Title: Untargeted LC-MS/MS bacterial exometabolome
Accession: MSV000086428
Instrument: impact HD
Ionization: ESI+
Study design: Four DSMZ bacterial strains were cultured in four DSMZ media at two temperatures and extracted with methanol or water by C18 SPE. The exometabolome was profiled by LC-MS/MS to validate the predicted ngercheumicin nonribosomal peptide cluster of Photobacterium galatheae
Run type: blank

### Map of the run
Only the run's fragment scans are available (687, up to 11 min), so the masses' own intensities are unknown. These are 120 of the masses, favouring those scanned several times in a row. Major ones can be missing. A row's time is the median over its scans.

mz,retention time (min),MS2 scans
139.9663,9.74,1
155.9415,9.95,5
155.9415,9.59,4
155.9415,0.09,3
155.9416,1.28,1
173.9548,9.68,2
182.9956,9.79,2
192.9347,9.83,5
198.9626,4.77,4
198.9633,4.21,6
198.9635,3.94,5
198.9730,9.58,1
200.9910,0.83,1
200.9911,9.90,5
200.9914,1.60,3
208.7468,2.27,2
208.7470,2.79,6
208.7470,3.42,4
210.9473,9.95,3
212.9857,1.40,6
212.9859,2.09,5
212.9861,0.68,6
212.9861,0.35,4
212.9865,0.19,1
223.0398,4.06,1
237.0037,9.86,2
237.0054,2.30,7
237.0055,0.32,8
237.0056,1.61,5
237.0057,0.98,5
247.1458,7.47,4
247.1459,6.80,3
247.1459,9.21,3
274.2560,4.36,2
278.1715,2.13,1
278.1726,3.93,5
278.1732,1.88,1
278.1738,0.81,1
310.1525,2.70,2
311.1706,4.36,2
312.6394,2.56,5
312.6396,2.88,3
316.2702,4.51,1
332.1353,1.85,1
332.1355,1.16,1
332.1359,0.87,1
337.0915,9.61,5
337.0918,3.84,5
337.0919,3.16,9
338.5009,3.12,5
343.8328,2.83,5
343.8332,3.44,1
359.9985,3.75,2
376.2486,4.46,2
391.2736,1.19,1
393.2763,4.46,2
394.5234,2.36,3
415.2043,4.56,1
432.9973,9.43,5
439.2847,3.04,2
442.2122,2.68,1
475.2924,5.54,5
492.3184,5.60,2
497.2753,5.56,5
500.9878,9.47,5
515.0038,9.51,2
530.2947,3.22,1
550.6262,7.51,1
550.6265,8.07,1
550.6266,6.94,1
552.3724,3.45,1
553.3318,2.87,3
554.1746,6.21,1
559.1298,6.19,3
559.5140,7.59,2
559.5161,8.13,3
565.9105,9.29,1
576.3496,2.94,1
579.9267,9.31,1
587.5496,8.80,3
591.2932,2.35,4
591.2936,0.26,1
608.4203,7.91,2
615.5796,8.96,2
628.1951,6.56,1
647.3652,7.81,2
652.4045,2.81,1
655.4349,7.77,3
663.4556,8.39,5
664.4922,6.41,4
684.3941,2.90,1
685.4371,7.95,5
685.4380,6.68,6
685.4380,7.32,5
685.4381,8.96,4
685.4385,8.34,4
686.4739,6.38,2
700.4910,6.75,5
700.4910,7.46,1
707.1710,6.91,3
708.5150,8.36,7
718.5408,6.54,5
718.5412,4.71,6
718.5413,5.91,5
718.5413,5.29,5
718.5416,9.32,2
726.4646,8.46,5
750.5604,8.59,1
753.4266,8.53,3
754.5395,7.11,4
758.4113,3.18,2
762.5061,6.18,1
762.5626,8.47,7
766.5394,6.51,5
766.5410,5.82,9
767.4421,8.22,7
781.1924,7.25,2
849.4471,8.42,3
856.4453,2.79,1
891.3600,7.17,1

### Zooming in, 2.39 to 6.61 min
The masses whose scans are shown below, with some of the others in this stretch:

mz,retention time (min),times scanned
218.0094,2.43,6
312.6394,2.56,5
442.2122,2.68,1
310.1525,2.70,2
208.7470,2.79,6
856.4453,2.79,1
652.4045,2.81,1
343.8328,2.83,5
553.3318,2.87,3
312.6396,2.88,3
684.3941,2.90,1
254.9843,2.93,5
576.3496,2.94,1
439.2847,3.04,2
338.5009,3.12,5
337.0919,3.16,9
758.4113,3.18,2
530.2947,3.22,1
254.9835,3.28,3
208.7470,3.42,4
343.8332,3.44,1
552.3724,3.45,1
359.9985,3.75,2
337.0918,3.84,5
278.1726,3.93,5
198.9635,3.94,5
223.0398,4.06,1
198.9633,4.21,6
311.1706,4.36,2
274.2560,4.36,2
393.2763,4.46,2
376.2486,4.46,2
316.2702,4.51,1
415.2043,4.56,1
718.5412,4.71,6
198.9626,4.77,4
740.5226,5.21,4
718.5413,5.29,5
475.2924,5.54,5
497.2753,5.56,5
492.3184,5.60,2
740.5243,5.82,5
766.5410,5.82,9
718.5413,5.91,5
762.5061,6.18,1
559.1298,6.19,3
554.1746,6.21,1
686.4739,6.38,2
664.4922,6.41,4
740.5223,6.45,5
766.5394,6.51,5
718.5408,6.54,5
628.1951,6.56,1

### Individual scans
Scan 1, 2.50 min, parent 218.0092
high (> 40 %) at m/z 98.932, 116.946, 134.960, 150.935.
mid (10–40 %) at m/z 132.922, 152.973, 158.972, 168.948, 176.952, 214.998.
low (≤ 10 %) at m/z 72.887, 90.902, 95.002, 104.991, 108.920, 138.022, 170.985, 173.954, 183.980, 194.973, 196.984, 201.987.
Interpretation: Reads as inorganic or metal-containing ion.

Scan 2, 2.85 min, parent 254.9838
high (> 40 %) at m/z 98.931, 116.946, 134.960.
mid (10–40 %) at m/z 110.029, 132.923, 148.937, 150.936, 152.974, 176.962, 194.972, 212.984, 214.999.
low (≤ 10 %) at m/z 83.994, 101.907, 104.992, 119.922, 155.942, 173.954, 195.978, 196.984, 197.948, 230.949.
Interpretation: Reads as inorganic or metal-containing ion.

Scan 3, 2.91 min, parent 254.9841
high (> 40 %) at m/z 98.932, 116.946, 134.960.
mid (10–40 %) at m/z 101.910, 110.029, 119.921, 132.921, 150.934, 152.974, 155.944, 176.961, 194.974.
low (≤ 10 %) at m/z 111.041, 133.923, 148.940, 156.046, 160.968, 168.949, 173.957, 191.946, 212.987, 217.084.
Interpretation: Reads as inorganic or metal-containing ion.

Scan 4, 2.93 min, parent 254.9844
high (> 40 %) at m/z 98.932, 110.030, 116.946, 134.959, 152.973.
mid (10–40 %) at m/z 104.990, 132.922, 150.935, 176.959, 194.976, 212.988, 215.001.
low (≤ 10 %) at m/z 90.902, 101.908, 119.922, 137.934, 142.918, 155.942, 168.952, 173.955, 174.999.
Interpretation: Reads as inorganic or metal-containing ion.

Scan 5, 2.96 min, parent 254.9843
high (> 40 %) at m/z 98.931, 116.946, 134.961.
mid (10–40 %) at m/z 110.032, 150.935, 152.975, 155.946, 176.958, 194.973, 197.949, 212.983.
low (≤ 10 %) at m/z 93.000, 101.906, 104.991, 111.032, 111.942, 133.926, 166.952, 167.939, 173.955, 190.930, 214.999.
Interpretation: Reads as inorganic or metal-containing ion.

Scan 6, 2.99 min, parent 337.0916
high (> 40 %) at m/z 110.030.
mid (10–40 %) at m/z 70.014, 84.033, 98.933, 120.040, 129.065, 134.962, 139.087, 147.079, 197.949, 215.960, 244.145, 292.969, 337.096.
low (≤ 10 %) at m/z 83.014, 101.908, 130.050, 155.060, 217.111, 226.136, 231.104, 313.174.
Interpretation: No formula scored well. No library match.

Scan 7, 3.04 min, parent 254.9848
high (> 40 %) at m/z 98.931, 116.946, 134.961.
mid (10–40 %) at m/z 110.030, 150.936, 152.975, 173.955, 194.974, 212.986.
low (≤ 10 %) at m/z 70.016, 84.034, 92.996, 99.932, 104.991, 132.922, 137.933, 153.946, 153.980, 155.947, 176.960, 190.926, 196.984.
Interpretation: Reads as inorganic or metal-containing ion.

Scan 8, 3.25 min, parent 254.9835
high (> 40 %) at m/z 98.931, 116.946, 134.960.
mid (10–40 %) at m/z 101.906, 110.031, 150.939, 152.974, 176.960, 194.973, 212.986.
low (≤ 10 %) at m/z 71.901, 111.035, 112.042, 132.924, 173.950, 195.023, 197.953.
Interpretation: Reads as inorganic or metal-containing ion.

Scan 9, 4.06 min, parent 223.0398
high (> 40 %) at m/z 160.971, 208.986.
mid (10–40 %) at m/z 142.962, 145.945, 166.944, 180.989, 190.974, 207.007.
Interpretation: Reads as inorganic or metal-containing ion.

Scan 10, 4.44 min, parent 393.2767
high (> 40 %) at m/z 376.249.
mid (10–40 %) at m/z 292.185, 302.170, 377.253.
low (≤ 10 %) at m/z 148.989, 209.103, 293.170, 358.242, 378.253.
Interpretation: Neutral losses: NH3 to 376.249. Tentative formulas, best first: C22H37N2O4+ 0.81. The first would be C22H36N2O4 as [M+H]+. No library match.

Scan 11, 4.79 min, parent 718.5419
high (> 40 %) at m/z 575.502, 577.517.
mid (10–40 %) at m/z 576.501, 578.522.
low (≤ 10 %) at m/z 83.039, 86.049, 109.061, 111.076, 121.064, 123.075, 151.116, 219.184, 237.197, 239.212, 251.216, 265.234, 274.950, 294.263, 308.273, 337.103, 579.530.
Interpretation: Lipid: PE 34:1 (C39H76NO8P, [M+H]+).
Annotated peaks: 575.502 C37H67O4+ | 576.501 C36H66NO4+ | 577.517 C37H69O4+ loss of C2H8NO4P

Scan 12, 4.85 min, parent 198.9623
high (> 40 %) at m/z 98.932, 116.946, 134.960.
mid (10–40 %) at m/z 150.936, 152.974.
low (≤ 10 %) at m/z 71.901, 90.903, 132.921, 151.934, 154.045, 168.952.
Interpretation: Reads as inorganic or metal-containing ion.

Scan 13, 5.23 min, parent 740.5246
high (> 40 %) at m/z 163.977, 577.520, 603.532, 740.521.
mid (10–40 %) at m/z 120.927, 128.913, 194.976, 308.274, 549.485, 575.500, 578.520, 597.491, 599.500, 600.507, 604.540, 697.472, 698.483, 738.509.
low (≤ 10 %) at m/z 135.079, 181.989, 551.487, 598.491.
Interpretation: [M+Na]+ of PE 34:1, C39H76NO8P. Another ion of the same compound would help confirm this.
Annotated peaks: 599.500 C37H68NaO4+ loss of C2H8NO4P | 603.532 C37H72NaO4+ loss of C2H4NO4P | 697.472 C37H71NaO8P+ loss of C2H5N | 740.521 precursor

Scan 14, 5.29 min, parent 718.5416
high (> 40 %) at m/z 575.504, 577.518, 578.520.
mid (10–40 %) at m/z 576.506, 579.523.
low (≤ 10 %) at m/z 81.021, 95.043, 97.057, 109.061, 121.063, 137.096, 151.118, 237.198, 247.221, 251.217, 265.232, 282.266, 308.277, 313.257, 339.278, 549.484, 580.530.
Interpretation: Level 3: PE 34:1 | C39H76NO8P | [M+H]+. Sum composition; the individual chains are not resolved.
Annotated peaks: 575.504 C37H67O4+ | 577.518 C37H69O4+ loss of C2H8NO4P

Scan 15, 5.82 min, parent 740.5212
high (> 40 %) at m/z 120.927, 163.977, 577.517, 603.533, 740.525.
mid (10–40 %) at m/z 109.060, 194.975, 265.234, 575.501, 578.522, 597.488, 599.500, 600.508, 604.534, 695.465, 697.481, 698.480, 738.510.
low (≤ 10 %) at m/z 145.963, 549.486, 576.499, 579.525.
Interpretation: Tentative composition C39H76NNaO8P+. Likely class: Glycerophospholipids.
Annotated peaks: 145.963 C3HNO4P+ | 599.500 C37H68NaO4+ loss of C2H8NO4P | 603.533 C37H72NaO4+ loss of C2H4NO4P | 695.465 C37H69NaO8P+ loss of C2H7N | 697.481 C37H71NaO8P+ loss of C2H5N | 740.525 precursor

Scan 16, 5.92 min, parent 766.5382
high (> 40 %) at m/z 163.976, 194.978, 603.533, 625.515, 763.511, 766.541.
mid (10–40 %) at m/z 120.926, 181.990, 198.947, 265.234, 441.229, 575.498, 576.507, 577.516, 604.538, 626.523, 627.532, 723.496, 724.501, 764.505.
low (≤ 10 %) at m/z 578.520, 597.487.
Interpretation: C41H78NNaO8P+; most likely C41H78NO8P as [M+Na]+. No structure assigned.
Annotated peaks: 625.515 C39H70NaO4+ loss of C2H8NO4P | 627.532 C39H72NaO4+ loss of C2H6NO4P | 723.496 C39H73NaO8P+ loss of C2H5N | 766.541 precursor

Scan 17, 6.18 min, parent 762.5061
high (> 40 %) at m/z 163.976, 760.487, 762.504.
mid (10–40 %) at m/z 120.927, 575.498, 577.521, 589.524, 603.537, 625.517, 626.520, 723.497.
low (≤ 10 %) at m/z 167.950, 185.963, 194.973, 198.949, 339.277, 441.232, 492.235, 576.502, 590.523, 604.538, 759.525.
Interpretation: Tentative composition C41H74NNaO8P+.

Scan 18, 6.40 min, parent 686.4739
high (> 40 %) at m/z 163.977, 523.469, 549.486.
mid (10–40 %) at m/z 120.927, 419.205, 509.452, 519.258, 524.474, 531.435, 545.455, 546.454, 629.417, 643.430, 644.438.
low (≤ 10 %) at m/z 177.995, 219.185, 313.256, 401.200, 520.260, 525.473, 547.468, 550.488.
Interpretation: Tentative composition C35H70NNaO8P+.
Annotated peaks: 545.455 C33H62NaO4+ loss of C2H8NO4P | 547.468 C33H64NaO4+ loss of C2H6NO4P | 549.486 C33H66NaO4+ loss of C2H4NO4P | 629.417 C32H63NaO8P+ loss of C3H7N | 643.430 C33H65NaO8P+ loss of C2H5N

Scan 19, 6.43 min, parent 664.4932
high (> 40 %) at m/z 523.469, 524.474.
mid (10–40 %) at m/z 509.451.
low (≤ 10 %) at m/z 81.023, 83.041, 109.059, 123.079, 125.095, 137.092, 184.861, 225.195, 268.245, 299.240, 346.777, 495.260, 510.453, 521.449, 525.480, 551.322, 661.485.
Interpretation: PE 30:0, C35H70NO8P, [M+H]+; phosphatidylethanolamine by its class-specific fragments.
Annotated peaks: 523.469 C33H63O4+ loss of C2H8NO4P

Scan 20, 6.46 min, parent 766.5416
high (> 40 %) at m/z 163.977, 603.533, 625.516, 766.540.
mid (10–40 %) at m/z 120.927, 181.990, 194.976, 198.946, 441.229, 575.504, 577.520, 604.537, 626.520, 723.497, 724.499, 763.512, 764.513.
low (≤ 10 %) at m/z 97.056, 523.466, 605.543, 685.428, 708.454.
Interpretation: C41H78NNaO8P+; most likely C41H78NO8P as [M+Na]+. No structure assigned.

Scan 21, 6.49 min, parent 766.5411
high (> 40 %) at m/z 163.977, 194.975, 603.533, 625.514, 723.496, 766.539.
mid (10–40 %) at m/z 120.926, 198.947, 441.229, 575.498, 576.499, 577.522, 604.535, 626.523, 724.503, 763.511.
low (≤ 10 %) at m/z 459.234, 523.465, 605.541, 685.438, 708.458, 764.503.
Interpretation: C41H78NNaO8P+; most likely C41H78NO8P as [M+Na]+. No structure assigned.
Annotated peaks: 625.514 C39H70NaO4+ loss of C2H8NO4P | 708.458 C37H68NNaO8P+ loss of C4H10 | 723.496 C39H73NaO8P+ loss of C2H5N | 766.539 precursor

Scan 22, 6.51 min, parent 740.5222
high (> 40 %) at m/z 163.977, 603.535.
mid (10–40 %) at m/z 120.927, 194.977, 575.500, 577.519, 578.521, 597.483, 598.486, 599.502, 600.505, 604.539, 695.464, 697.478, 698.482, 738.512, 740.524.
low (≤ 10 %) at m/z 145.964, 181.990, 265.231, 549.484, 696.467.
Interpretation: Ion formula C39H76NNaO8P+; adduct and structure open. Another ion of the same compound would help confirm this.
Annotated peaks: 145.964 C3HNO4P+ | 598.486 C38H64NO4+ | 599.502 C37H68NaO4+ loss of C2H8NO4P | 695.464 C37H69NaO8P+ loss of C2H7N | 697.478 C37H71NaO8P+ loss of C2H5N | 740.524 precursor

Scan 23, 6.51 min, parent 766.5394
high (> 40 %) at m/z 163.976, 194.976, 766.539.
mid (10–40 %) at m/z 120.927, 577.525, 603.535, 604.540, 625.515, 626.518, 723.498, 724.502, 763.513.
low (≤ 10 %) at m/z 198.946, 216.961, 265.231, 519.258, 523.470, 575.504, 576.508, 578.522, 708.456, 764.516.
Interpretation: C41H78NNaO8P+; most likely C41H78NO8P as [M+Na]+. No structure assigned.

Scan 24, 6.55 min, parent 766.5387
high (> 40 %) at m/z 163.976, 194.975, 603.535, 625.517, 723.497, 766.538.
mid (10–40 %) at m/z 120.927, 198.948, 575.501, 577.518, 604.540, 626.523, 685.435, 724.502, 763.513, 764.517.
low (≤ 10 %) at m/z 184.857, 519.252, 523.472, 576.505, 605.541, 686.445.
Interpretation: C41H78NNaO8P+; most likely C41H78NO8P as [M+Na]+. No structure assigned.

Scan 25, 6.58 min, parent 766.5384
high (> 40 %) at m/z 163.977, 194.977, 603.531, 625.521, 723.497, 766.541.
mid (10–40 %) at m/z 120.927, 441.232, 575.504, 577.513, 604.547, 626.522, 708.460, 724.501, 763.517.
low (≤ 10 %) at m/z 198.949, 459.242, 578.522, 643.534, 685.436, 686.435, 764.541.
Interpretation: C41H78NNaO8P+; most likely C41H78NO8P as [M+Na]+. No structure assigned.

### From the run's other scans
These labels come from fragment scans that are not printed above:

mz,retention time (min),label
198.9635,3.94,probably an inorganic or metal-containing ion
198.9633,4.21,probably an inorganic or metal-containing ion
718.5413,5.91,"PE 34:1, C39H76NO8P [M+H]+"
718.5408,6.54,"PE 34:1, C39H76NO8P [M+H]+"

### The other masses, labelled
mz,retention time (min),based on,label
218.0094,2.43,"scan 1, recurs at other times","probably an inorganic or metal-containing ion (perhaps background, or a peak's tail)"
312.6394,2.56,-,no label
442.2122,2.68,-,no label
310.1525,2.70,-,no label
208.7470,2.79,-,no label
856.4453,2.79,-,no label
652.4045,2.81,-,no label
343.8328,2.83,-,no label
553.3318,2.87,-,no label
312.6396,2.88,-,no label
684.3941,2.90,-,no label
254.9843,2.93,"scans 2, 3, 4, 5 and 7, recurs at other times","probably an inorganic or metal-containing ion (perhaps background, or a peak's tail)"
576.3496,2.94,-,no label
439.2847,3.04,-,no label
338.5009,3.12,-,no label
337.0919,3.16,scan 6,no label
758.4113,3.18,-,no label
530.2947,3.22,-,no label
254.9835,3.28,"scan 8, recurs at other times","probably an inorganic or metal-containing ion (perhaps background, or a peak's tail)"
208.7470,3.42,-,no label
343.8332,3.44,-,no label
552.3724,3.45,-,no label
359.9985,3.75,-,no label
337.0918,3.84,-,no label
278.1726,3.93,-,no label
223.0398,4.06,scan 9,probably an inorganic or metal-containing ion
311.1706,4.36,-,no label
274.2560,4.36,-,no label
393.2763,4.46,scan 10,no label
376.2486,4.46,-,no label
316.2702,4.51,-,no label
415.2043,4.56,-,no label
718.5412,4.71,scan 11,"PE 34:1, C39H76NO8P [M+H]+"
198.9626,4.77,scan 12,probably an inorganic or metal-containing ion
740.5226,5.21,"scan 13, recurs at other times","likely PE 34:1, C39H76NO8P [M+Na]+ (perhaps background, or a peak's tail)"
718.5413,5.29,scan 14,"PE 34:1, C39H76NO8P [M+H]+"
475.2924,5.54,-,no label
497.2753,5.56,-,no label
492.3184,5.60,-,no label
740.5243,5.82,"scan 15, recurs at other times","tentatively C39H76NNaO8P+ (perhaps background, or a peak's tail)"
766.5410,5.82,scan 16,probably C41H78NO8P [M+Na]+
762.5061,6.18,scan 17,tentatively C41H74NNaO8P+
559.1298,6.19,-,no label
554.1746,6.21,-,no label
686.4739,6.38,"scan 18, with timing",probably [M+Na]+ of the molecule that gives 664.4922 (PE 30:0)
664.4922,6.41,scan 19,"PE 30:0, C35H70NO8P [M+H]+"
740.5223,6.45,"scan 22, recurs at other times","probably C39H76NNaO8P+ (perhaps background, or a peak's tail)"
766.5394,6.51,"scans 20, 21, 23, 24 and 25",probably C41H78NO8P [M+Na]+
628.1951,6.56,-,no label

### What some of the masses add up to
- At 6.41 min, 2 masses probably come from one molecule, PE 30:0 (C35H70NO8P): 664.4922 [M+H]+ and 686.4739 [M+Na]+.